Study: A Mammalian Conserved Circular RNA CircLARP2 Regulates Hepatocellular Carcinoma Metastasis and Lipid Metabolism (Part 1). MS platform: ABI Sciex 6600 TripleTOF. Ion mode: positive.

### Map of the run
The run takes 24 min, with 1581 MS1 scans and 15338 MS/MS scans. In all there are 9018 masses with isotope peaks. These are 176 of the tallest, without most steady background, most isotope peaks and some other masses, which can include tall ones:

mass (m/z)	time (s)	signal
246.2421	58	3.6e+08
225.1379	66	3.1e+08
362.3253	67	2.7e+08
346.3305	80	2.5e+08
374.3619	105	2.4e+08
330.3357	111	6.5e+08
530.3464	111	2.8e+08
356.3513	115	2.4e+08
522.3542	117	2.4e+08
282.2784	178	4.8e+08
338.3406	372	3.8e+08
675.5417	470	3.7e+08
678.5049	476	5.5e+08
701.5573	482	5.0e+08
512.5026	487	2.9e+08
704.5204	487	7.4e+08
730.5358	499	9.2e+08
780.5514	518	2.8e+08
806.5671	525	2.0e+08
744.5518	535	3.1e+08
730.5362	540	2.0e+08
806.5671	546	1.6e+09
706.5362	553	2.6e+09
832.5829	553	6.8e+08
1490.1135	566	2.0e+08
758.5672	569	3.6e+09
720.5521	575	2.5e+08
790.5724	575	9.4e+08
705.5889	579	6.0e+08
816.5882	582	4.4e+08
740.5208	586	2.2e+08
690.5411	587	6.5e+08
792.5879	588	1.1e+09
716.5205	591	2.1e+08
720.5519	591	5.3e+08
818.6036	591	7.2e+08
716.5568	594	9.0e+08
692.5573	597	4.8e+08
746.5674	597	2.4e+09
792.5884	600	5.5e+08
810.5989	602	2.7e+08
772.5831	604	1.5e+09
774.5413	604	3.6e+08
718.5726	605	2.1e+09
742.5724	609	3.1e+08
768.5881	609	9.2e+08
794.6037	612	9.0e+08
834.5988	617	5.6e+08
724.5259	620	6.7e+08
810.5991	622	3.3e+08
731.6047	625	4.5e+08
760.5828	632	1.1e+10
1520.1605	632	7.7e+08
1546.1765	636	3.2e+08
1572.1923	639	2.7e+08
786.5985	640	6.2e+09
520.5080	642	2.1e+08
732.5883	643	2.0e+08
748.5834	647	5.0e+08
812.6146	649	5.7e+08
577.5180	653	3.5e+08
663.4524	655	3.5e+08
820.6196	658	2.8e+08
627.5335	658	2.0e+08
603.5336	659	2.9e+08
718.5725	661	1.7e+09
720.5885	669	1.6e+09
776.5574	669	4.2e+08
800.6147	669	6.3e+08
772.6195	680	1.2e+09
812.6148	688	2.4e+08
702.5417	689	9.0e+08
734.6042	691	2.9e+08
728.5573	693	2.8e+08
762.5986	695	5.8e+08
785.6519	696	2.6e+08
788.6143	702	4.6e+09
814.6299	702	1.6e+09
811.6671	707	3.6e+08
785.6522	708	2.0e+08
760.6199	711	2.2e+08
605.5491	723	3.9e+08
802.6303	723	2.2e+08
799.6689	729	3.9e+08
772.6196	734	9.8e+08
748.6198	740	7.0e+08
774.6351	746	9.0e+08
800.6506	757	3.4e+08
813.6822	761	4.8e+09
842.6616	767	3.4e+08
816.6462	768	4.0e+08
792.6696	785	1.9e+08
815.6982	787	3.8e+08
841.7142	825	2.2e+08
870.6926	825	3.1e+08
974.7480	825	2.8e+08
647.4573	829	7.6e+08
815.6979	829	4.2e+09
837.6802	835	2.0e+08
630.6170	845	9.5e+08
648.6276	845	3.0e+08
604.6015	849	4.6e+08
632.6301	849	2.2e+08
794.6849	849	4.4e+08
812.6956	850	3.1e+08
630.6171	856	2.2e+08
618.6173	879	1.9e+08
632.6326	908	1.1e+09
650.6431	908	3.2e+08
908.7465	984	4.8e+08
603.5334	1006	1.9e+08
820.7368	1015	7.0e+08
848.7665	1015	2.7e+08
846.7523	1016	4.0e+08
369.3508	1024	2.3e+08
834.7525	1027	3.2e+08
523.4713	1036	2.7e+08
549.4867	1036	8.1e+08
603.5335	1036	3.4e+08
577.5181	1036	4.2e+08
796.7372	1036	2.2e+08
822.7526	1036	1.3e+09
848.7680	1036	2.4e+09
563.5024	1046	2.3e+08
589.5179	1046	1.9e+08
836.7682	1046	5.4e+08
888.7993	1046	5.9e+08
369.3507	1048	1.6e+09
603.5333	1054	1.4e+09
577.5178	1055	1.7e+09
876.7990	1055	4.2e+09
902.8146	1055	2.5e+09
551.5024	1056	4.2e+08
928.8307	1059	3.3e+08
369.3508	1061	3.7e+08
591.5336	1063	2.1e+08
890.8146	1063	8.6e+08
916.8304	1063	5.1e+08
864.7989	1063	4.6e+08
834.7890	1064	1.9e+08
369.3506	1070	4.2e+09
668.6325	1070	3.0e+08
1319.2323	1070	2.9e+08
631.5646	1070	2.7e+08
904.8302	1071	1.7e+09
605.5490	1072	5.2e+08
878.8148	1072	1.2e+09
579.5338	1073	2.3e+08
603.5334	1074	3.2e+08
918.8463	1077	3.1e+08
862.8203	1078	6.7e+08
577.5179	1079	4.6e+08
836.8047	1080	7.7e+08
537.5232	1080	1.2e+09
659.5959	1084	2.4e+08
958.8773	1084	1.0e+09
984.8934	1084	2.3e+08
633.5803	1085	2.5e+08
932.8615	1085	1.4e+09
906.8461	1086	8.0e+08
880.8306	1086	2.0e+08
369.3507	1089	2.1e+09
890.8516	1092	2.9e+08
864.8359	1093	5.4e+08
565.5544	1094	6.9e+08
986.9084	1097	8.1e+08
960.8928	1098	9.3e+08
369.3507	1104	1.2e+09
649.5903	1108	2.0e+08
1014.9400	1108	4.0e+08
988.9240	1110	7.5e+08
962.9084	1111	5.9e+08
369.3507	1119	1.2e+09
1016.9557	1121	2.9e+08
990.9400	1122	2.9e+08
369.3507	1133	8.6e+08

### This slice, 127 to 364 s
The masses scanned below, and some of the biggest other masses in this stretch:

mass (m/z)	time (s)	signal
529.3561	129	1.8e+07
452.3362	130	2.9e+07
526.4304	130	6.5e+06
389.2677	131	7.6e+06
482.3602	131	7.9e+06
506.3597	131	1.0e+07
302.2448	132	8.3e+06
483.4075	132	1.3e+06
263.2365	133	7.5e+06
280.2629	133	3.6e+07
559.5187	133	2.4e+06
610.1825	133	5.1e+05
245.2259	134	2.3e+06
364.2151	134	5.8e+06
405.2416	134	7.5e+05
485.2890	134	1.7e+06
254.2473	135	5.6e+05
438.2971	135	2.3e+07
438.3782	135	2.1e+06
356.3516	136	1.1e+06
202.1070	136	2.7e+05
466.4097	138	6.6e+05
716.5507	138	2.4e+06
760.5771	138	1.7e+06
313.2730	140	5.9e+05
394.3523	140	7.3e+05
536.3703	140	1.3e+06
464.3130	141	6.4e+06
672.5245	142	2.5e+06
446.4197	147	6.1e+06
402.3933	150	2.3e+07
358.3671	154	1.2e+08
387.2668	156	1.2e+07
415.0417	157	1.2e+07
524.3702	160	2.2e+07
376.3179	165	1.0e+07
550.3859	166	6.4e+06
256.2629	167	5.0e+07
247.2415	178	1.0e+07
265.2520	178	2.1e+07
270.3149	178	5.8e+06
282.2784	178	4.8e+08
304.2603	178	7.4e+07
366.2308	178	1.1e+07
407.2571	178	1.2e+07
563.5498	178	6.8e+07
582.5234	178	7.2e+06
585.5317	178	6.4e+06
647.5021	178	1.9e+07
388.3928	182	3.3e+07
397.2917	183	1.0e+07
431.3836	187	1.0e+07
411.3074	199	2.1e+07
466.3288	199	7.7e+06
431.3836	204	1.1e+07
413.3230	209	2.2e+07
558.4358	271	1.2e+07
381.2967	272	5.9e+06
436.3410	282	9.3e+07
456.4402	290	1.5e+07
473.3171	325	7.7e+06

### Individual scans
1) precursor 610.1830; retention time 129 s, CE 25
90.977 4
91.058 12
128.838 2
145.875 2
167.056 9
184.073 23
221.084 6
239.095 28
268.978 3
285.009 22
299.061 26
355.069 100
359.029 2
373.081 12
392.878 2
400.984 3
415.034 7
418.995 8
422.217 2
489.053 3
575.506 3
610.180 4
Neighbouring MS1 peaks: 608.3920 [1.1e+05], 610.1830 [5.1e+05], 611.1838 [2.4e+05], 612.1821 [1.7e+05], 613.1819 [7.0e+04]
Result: Reads as siloxane background ion. Confidence 0.95.

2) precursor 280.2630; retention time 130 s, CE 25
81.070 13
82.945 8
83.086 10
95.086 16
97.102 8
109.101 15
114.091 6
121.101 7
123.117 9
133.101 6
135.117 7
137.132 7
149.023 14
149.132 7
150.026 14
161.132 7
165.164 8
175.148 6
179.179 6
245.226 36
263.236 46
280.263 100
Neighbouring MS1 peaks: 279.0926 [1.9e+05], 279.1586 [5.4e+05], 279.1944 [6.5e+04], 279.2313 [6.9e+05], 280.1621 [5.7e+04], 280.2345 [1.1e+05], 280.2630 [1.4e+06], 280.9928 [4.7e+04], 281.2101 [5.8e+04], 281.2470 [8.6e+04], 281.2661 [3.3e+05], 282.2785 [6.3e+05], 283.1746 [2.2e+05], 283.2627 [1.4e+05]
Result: Ion C18H34NO+, likely [M+H]+ of C18H33NO; structure open. Confidence 0.84.
Peak formulas, by exact mass:
m/z 280.263 C18H34NO+ (precursor)
m/z 263.236 C18H31O+ loss of NH3
m/z 245.226 C18H29+ loss of H2O + NH3
m/z 179.179 C13H23+ loss of C5H11NO
m/z 165.164 C12H21+ loss of C6H13NO
m/z 149.132 C11H17+ loss of C7H17NO
m/z 137.132 C10H17+ loss of C8H17NO
m/z 135.117 C10H15+ loss of C8H19NO
m/z 133.101 C10H13+
m/z 123.117 C9H15+ loss of C9H19NO
m/z 121.101 C9H13+ loss of C9H21NO
m/z 114.091 C6H12NO+ loss of C12H22
m/z 109.101 C8H13+ loss of C10H21NO
m/z 97.102 C7H13+ loss of C11H21NO
m/z 95.086 C7H11+ loss of C11H23NO
m/z 83.086 C6H11+ loss of C12H23NO
m/z 81.070 C6H9+ loss of C12H25NO

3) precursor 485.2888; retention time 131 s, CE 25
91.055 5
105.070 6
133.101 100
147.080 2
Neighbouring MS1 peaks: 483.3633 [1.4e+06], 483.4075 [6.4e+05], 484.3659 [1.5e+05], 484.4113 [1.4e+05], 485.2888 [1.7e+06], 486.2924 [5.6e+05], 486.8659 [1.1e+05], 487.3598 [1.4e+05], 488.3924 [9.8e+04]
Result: Likely CCCc1ccc(C2OC(C(O)CO)C3OC(c4ccc(CCC)cc4)OC(CCC)C3O2)cc1 (C29H40O6, [M+H]+). Confidence 0.86. Likely class: Benzene and substituted derivatives.
Candidates for C29H40O6 [M+H]+, with the chance of each:
0.86 CCCc1ccc(C2OC(C(O)CO)C3OC(c4ccc(CCC)cc4)OC(CCC)C3O2)cc1
0.14 not listed
Peak formulas, by exact mass:
m/z 133.101 C10H13+
m/z 105.070 C8H9+
m/z 91.055 C7H7+ benzyl/tropylium

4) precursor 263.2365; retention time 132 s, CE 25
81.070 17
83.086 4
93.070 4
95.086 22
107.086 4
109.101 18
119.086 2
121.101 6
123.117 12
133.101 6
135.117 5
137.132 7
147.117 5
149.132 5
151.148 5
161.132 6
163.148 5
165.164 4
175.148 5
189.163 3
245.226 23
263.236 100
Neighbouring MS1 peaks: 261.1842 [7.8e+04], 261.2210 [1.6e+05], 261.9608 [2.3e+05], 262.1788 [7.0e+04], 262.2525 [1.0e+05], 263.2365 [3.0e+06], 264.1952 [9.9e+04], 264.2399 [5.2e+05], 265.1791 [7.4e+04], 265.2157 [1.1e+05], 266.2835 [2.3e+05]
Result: Comes out with scan 2, and the two masses fit one molecule, C18H33NO, as [M+H]+ there and [M+H-NH3]+ here. The ion is then C18H31O+.
Peak formulas, by exact mass:
m/z 263.236 C18H31O+ (precursor)
m/z 245.226 C18H29+ loss of H2O
m/z 189.163 C14H21+ loss of C4H10O
m/z 175.148 C13H19+ loss of C5H12O
m/z 165.164 C12H21+ loss of C6H10O
m/z 163.148 C12H19+ loss of C6H12O
m/z 161.132 C12H17+ loss of C6H14O
m/z 151.148 C11H19+ loss of C7H12O
m/z 149.132 C11H17+ loss of C7H14O
m/z 147.117 C11H15+ loss of C7H16O
m/z 137.132 C10H17+ loss of C8H14O
m/z 135.117 C10H15+ loss of C8H16O
m/z 133.101 C10H13+ loss of C8H18O
m/z 123.117 C9H15+ loss of C9H16O
m/z 121.101 C9H13+ loss of C9H18O
m/z 119.086 C9H11+ loss of C9H20O
m/z 109.101 C8H13+ loss of C10H18O
m/z 107.086 C8H11+ loss of C10H20O
m/z 95.086 C7H11+ loss of C11H20O
m/z 93.070 C7H9+ loss of C11H22O
m/z 83.086 C6H11+ loss of C12H20O
m/z 81.070 C6H9+ loss of C12H22O

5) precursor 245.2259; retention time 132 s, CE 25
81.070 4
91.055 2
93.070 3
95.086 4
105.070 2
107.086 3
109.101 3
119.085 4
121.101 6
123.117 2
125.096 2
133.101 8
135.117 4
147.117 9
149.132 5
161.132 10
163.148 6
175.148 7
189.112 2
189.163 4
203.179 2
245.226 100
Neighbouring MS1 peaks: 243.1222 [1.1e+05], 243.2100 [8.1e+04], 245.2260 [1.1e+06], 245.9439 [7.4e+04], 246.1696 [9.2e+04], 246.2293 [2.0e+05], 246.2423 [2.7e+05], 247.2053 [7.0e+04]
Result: Elutes with scan 2, which has this ion among its fragments, so it may be a piece broken off in the ion source. Without that clue: Ion formula C18H29+; adduct and structure open. May be an in-source fragment. Confidence 1.00.
Peak formulas, by exact mass:
m/z 245.226 C18H29+ (precursor)
m/z 203.179 C15H23+ loss of C3H6
m/z 189.163 C14H21+ loss of C4H8
m/z 175.148 C13H19+ loss of C5H10
m/z 163.148 C12H19+ loss of C6H10
m/z 161.132 C12H17+ loss of C6H12
m/z 149.132 C11H17+ loss of C7H12
m/z 147.117 C11H15+ loss of C7H14
m/z 135.117 C10H15+ loss of C8H14
m/z 133.101 C10H13+ loss of C8H16
m/z 123.117 C9H15+ loss of C9H14
m/z 121.101 C9H13+ loss of C9H16
m/z 119.085 C9H11+ loss of C9H18
m/z 109.101 C8H13+ loss of C10H16
m/z 107.086 C8H11+ loss of C10H18
m/z 105.070 C8H9+ loss of C10H20
m/z 95.086 C7H11+ loss of C11H18
m/z 93.070 C7H9+ loss of C11H20
m/z 91.055 C7H7+ loss of C11H22
m/z 81.070 C6H9+ loss of C12H20

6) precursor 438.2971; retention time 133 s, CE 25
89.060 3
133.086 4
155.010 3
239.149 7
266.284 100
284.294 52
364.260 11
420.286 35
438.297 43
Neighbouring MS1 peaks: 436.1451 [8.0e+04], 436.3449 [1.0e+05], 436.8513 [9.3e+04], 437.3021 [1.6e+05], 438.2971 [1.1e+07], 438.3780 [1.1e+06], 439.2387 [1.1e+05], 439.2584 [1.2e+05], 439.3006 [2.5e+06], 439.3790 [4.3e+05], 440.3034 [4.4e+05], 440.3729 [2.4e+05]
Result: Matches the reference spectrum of LPE O-16:1: C21H44NO6P, ion [M+H]+. The chain is known only by its carbons and double bonds. Belongs to ether lysophosphatidylethanolamine.
Peak formulas, by exact mass:
m/z 438.297 C21H45NO6P+ (precursor)
m/z 420.286 C21H43NO5P+ loss of H2O
m/z 284.294 C18H38NO+ loss of C3H7O5P
m/z 266.284 C18H36N+ loss of C3H9O6P
m/z 155.010 C3H8O5P+

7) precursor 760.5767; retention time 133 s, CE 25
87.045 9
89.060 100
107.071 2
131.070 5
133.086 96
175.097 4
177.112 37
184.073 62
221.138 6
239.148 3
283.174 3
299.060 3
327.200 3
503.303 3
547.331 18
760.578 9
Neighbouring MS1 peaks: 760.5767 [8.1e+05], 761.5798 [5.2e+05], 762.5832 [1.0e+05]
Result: Low-mass fragments fit 133.086 C6H13O3+, 131.070 C6H11O3+, 89.060 C4H9O2+, 87.045 C4H7O2+. No confident formula. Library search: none.

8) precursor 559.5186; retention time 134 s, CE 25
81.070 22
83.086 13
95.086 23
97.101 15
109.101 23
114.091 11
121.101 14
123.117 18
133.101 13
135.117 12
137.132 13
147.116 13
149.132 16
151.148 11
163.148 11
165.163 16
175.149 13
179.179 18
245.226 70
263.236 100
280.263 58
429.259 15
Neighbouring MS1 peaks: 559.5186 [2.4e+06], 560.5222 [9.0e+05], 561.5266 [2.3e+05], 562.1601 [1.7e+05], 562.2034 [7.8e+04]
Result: Elutes with scan 2, and the two masses fit one molecule, C18H33NO, as [M+H]+ there and [2M+H]+ here. So this ion is probably C36H67N2O2+.
Peak formulas, by exact mass:
m/z 263.236 C18H31O+
m/z 245.226 C18H29+
m/z 179.179 C13H23+
m/z 175.149 C13H19+
m/z 163.148 C12H19+
m/z 151.148 C11H19+
m/z 149.132 C11H17+
m/z 147.116 C11H15+
m/z 137.132 C10H17+
m/z 135.117 C10H15+
m/z 133.101 C10H13+
m/z 123.117 C9H15+
m/z 121.101 C9H13+
m/z 114.091 C6H12NO+
m/z 109.101 C8H13+
m/z 97.101 C7H13+
m/z 95.086 C7H11+
m/z 83.086 C6H11+
m/z 81.070 C6H9+

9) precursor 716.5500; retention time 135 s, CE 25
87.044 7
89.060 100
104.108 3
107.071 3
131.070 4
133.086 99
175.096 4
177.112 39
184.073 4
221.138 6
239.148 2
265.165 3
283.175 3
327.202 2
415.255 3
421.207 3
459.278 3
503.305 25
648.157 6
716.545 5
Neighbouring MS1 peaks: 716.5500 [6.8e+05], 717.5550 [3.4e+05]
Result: Ion C36H78NO12+, likely [M+NH4]+ of C36H74O12; structure open. Confidence 0.77. Likely class: Organooxygen compounds.
Candidates for C36H74O12 [M+NH4]+, with the chance of each:
0.46 CCCCCCCCCCCCCCOCCOCCOCCOCCOCCOCCOCCOCCOCCOCCOCCO
0.54 not listed
Peak formulas, by exact mass:
m/z 716.545 C36H78NO12+ (precursor)
m/z 177.112 C8H17O4+
m/z 175.096 C8H15O4+
m/z 133.086 C6H13O3+
m/z 131.070 C6H11O3+
m/z 89.060 C4H9O2+
m/z 87.044 C4H7O2+

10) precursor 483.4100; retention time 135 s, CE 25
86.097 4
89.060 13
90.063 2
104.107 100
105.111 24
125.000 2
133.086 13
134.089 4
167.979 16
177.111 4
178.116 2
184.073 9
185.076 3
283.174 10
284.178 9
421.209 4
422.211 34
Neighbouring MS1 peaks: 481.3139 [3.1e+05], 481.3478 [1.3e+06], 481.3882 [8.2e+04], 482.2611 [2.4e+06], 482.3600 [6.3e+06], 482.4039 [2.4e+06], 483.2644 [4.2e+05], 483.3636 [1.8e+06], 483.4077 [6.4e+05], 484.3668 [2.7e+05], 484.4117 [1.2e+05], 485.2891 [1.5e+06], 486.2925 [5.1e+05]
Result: Low-mass fragments fit 133.086 C6H13O3+, 104.107 C5H14NO+, 89.060 C4H9O2+. No confident formula. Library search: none. The spectrum may be mixed.

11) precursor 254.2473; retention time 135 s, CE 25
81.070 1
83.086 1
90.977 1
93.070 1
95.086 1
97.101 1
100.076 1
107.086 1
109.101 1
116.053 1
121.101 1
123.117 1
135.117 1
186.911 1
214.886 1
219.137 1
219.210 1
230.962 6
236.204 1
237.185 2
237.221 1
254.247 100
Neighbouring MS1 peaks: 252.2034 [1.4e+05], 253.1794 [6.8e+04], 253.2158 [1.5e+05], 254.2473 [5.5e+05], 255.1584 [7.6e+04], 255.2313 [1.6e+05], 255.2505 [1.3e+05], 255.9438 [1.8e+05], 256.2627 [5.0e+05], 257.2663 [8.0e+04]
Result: Ion formula C16H32NO+; adduct and structure open.

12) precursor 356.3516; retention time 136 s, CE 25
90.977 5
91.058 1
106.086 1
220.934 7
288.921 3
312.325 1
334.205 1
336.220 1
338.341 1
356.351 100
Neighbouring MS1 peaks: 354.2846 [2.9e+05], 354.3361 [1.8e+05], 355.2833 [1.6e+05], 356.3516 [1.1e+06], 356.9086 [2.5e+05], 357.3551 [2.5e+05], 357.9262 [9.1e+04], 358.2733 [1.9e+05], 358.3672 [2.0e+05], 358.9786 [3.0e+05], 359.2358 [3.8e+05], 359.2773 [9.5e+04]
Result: Ion formula probably C22H46NO2+.

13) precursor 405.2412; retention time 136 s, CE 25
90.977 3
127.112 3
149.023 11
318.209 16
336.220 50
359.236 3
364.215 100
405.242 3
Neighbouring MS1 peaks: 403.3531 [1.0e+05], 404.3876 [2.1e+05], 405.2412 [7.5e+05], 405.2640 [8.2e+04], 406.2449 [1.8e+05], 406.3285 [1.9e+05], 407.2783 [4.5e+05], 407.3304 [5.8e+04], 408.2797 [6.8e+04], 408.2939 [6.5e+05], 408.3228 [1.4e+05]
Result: The ion is best explained as C19H37N2O5S+.
Peak formulas, by exact mass:
m/z 405.242 C19H37N2O5S+ (precursor)
m/z 364.215 C17H34NO5S+ loss of C2H3N
m/z 336.220 C16H34NO4S+ loss of C3H3NO
m/z 318.209 C16H32NO3S+ loss of C3H5NO2
m/z 149.023 C8H5O3+

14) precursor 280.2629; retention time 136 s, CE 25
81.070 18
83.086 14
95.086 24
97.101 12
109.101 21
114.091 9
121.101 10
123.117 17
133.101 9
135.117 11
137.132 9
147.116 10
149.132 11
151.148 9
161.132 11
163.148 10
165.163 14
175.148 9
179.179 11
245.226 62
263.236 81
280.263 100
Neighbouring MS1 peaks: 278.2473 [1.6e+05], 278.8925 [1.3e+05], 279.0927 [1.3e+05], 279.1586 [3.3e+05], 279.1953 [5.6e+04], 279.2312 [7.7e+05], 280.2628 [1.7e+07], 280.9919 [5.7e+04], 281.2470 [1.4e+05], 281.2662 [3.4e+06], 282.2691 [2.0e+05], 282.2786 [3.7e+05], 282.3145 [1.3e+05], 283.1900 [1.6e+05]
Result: Ion formula C18H34NO+; adduct and structure open. Confidence 1.00.
Peak formulas, by exact mass:
m/z 280.263 C18H34NO+ (precursor)
m/z 263.236 C18H31O+ loss of NH3
m/z 245.226 C18H29+ loss of H2O + NH3
m/z 179.179 C13H23+ loss of C5H11NO
m/z 165.163 C12H21+ loss of C6H13NO
m/z 163.148 C12H19+ loss of C6H15NO
m/z 151.148 C11H19+ loss of C7H15NO
m/z 149.132 C11H17+ loss of C7H17NO
m/z 147.116 C11H15+
m/z 137.132 C10H17+ loss of C8H17NO
m/z 135.117 C10H15+ loss of C8H19NO
m/z 133.101 C10H13+
m/z 123.117 C9H15+ loss of C9H19NO
m/z 121.101 C9H13+ loss of C9H21NO
m/z 114.091 C6H12NO+ loss of C12H22
m/z 109.101 C8H13+ loss of C10H21NO
m/z 97.101 C7H13+ loss of C11H21NO
m/z 95.086 C7H11+ loss of C11H23NO
m/z 83.086 C6H11+ loss of C12H23NO
m/z 81.070 C6H9+ loss of C12H25NO

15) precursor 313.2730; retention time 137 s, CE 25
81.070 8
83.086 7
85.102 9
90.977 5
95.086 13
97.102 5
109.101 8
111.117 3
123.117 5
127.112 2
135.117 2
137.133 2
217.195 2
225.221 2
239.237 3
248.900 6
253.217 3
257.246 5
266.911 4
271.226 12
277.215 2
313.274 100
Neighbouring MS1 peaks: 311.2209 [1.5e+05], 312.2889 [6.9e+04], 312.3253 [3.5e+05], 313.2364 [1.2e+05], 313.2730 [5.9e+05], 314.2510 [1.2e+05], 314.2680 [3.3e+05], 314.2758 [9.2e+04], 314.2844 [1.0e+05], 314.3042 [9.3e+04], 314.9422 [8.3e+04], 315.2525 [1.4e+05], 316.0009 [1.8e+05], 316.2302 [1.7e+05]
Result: A weak lead: MG 16:0, C19H38O4, [M+H-H2O]+. Confidence 0.70.
Peak formulas, by exact mass:
m/z 313.274 C19H37O3+ (precursor)
m/z 253.217 C16H29O2+ loss of C3H8O
m/z 239.237 C16H31O+ loss of C3H6O2
m/z 225.221 C15H29O+ loss of C4H8O2
m/z 217.195 C16H25+
m/z 137.133 C10H17+ loss of C9H20O3
m/z 135.117 C10H15+
m/z 127.112 C8H15O+ loss of C11H22O2
m/z 123.117 C9H15+ loss of C10H22O3
m/z 111.117 C8H15+
m/z 109.101 C8H13+
m/z 97.102 C7H13+
m/z 95.086 C7H11+
m/z 85.102 C6H13+
m/z 83.086 C6H11+
m/z 81.070 C6H9+

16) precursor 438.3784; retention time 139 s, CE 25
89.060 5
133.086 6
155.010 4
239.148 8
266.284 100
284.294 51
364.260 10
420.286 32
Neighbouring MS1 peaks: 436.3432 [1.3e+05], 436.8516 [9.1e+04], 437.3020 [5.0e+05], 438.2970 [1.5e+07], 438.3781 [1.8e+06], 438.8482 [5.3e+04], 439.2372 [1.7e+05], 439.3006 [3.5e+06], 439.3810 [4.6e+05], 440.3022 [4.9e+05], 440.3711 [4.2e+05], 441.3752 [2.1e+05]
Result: Ion formula probably C23H52NO6+. The call may need more than this one scan. The spectrum may be mixed.

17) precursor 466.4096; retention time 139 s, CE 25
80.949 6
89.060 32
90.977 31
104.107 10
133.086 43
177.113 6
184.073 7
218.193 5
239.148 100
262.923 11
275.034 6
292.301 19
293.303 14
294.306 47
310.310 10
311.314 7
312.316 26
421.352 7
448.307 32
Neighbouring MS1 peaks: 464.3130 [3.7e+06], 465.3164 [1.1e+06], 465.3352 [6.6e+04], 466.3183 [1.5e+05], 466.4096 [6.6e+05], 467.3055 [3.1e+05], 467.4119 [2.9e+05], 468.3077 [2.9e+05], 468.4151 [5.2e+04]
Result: Low-mass fragments fit 133.086 C6H13O3+, 104.107 C5H14NO+, 89.060 C4H9O2+. No confident formula. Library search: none.

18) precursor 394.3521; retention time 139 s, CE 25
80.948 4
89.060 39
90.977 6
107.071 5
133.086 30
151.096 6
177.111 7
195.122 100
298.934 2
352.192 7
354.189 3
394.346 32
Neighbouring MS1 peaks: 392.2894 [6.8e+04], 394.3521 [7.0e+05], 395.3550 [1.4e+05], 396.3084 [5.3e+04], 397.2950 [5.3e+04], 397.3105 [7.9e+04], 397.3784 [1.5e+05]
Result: Ion C21H48NO5+, likely [M+NH4]+ of C21H44O5; structure open. Confidence 0.96. Likely class: Organooxygen compounds.
Candidates for C21H44O5 [M+NH4]+, with the chance of each:
0.13 2-[2-[2-(2-tridecoxyethoxy)ethoxy]ethoxy]ethanol, CCCCCCCCCCCCCOCCOCCOCCOCCO
0.06 2-[2-[2-(2-tridecan-7-yloxyethoxy)ethoxy]ethoxy]ethanol, CCCCCCC(CCCCCC)OCCOCCOCCOCCO
0.04 CCCCCCCCCCCC(C)OCCOCCOCCOCCO (in silico)
0.77 not listed
Peak formulas, by exact mass:
m/z 195.122 C8H19O5+ loss of C13H29N
m/z 151.096 C6H15O4+
m/z 107.071 C4H11O3+

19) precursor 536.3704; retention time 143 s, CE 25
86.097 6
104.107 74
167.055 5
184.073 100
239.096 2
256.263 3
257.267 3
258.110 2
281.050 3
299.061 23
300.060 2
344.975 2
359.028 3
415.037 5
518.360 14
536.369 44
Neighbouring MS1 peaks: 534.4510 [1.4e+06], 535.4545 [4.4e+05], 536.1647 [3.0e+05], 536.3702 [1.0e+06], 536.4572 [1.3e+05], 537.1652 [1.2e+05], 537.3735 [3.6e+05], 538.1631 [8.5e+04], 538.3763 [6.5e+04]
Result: [M+H]+ of LPC 19:1, C27H54NO7P (rule-based lipid annotation). Double-bond position and branching are not determined.
Peak formulas, by exact mass:
m/z 536.369 C27H55NO7P+ (precursor)
m/z 518.360 C27H53NO6P+ loss of H2O
m/z 184.073 C5H15NO4P+
m/z 104.107 C5H14NO+
m/z 86.097 C5H12N+

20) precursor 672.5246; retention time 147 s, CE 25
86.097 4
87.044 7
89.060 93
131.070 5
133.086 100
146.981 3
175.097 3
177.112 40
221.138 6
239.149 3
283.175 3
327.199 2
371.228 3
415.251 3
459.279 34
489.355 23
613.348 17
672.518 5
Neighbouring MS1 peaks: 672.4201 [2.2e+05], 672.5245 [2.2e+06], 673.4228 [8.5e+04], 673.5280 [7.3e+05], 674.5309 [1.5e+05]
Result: Ion C34H74NO11+, likely [M+NH4]+ of C34H70O11; structure open. Confidence 0.91. Likely class: Organooxygen compounds.
Candidates for C34H70O11 [M+NH4]+, with the chance of each:
0.28 CCCCCCCCCCCCCCOCCOCCOCCOCCOCCOCCOCCOCCOCCOCCO
0.05 CCCCCCCCCCCCC(C)OCCOCCOCCOCCOCCOCCOCCOCCOCCOCCO (in silico)
0.67 not listed
Peak formulas, by exact mass:
m/z 459.279 C20H43O11+
m/z 221.138 C10H21O5+
m/z 177.112 C8H17O4+
m/z 133.086 C6H13O3+
m/z 131.070 C6H11O3+
m/z 89.060 C4H9O2+
m/z 87.044 C4H7O2+

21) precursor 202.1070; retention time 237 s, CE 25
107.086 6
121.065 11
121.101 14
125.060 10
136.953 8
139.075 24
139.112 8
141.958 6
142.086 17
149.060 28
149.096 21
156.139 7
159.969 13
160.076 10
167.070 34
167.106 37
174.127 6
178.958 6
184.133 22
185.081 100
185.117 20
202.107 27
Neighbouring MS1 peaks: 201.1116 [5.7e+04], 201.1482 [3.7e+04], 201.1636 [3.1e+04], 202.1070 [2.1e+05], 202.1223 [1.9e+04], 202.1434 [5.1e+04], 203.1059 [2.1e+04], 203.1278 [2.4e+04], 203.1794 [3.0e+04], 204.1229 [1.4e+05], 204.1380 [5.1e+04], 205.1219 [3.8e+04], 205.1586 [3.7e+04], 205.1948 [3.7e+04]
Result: Ion formula C9H16NO4+; adduct and structure open. Confidence 0.99.
Peak formulas, by exact mass:
m/z 202.107 C9H16NO4+ (precursor)
m/z 185.081 C9H13O4+ loss of NH3
m/z 167.070 C9H11O3+ loss of H2O + NH3
m/z 149.060 C9H9O2+ loss of 2 H2O + NH3
m/z 139.075 C8H11O2+ loss of CH5NO2
m/z 125.060 C7H9O2+ loss of C2H7NO2
m/z 121.065 C8H9O+
m/z 107.086 C8H11+ loss of CH5NO4

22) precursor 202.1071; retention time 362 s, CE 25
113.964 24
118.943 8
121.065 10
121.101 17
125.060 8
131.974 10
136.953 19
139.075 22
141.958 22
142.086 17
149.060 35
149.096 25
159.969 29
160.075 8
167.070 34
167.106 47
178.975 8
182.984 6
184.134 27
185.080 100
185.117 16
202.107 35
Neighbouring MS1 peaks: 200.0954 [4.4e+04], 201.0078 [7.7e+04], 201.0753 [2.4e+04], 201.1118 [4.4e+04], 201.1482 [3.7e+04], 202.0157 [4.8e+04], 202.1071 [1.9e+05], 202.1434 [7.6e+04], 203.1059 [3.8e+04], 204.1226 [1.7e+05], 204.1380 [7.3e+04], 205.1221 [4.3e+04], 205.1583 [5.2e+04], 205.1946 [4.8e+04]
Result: Ion formula C9H16NO4+; adduct and structure open.

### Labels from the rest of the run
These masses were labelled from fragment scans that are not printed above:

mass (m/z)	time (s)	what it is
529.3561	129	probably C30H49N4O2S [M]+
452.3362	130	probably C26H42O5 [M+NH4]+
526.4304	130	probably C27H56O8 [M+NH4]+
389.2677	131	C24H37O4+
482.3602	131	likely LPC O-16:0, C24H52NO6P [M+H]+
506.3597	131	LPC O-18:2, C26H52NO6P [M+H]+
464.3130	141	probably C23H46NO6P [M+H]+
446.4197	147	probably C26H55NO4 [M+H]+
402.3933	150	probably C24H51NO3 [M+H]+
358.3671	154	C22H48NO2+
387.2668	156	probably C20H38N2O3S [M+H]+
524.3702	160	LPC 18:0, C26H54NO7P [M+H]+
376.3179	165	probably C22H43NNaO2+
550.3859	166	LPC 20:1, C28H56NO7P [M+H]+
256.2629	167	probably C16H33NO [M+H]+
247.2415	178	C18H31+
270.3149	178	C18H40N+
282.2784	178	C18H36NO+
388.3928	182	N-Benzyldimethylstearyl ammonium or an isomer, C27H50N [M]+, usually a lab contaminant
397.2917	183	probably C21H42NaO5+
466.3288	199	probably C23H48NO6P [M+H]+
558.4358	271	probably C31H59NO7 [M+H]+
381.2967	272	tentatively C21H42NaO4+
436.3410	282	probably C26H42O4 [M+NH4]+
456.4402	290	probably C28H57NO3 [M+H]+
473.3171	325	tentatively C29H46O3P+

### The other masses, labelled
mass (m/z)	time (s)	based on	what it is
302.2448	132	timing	probably [M+Na]+ of the molecule that gives 280.2629 (C18H33NO)
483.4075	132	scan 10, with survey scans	probably an isotope peak of 482.4041
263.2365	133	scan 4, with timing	probably [M+H-NH3]+ of the molecule that gives 280.2629 (C18H33NO)
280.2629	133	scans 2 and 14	probably C18H33NO [M+H]+
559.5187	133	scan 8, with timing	probably [2M+H]+ of the molecule that gives 280.2629 (C18H33NO)
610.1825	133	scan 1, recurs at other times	probably a siloxane background ion (perhaps background, or a peak's tail)
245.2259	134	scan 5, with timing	C18H29+, probably an in-source fragment of the molecule that gives 280.2629 (C18H33NO)
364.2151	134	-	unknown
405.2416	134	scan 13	C19H37N2O5S+
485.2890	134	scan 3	likely CCCc1ccc(C2OC(C(O)CO)C3OC(c4ccc(CCC)cc4)OC(CCC)C3O2)cc1, C29H40O6 [M+H]+
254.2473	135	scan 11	probably C16H32NO+
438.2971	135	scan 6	putatively LPE O-16:1, C21H44NO6P [M+H]+
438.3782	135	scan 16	tentatively C23H52NO6+ (the spectrum may be mixed)
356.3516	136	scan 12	tentatively C22H46NO2+
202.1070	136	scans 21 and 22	C9H16NO4+
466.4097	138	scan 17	unknown
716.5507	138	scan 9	probably C36H74O12 [M+NH4]+
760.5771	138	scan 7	unknown
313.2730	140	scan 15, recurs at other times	tentatively MG 16:0, C19H38O4 [M+H-H2O]+ (perhaps background, or a peak's tail)
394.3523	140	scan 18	probably C21H44O5 [M+NH4]+
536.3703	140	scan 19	LPC 19:1, C27H54NO7P [M+H]+
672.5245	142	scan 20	probably C34H70O11 [M+NH4]+
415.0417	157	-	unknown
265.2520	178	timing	probably [M+H-NH3]+ of the molecule that gives 282.2784 (C18H35NO)
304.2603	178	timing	probably [M+Na]+ of the molecule that gives 282.2784 (C18H35NO)
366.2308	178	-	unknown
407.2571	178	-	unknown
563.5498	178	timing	probably [2M+H]+ of the molecule that gives 282.2784 (C18H35NO)
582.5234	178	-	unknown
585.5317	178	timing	probably [2M+Na]+ of the molecule that gives 282.2784 (C18H35NO)
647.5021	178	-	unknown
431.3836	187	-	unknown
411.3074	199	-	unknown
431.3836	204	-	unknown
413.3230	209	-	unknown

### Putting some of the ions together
- At 133 s, 5 masses probably come from one molecule, C18H33NO: 280.2629 [M+H]+, 302.2448 [M+Na]+, 559.5187 [2M+H]+, 263.2365 [M+H-NH3]+ and 245.2259 fragment.
- At 178 s, 5 masses probably come from one molecule, C18H35NO: 282.2784 [M+H]+, 304.2603 [M+Na]+, 563.5498 [2M+H]+, 585.5317 [2M+Na]+ and 265.2520 [M+H-NH3]+.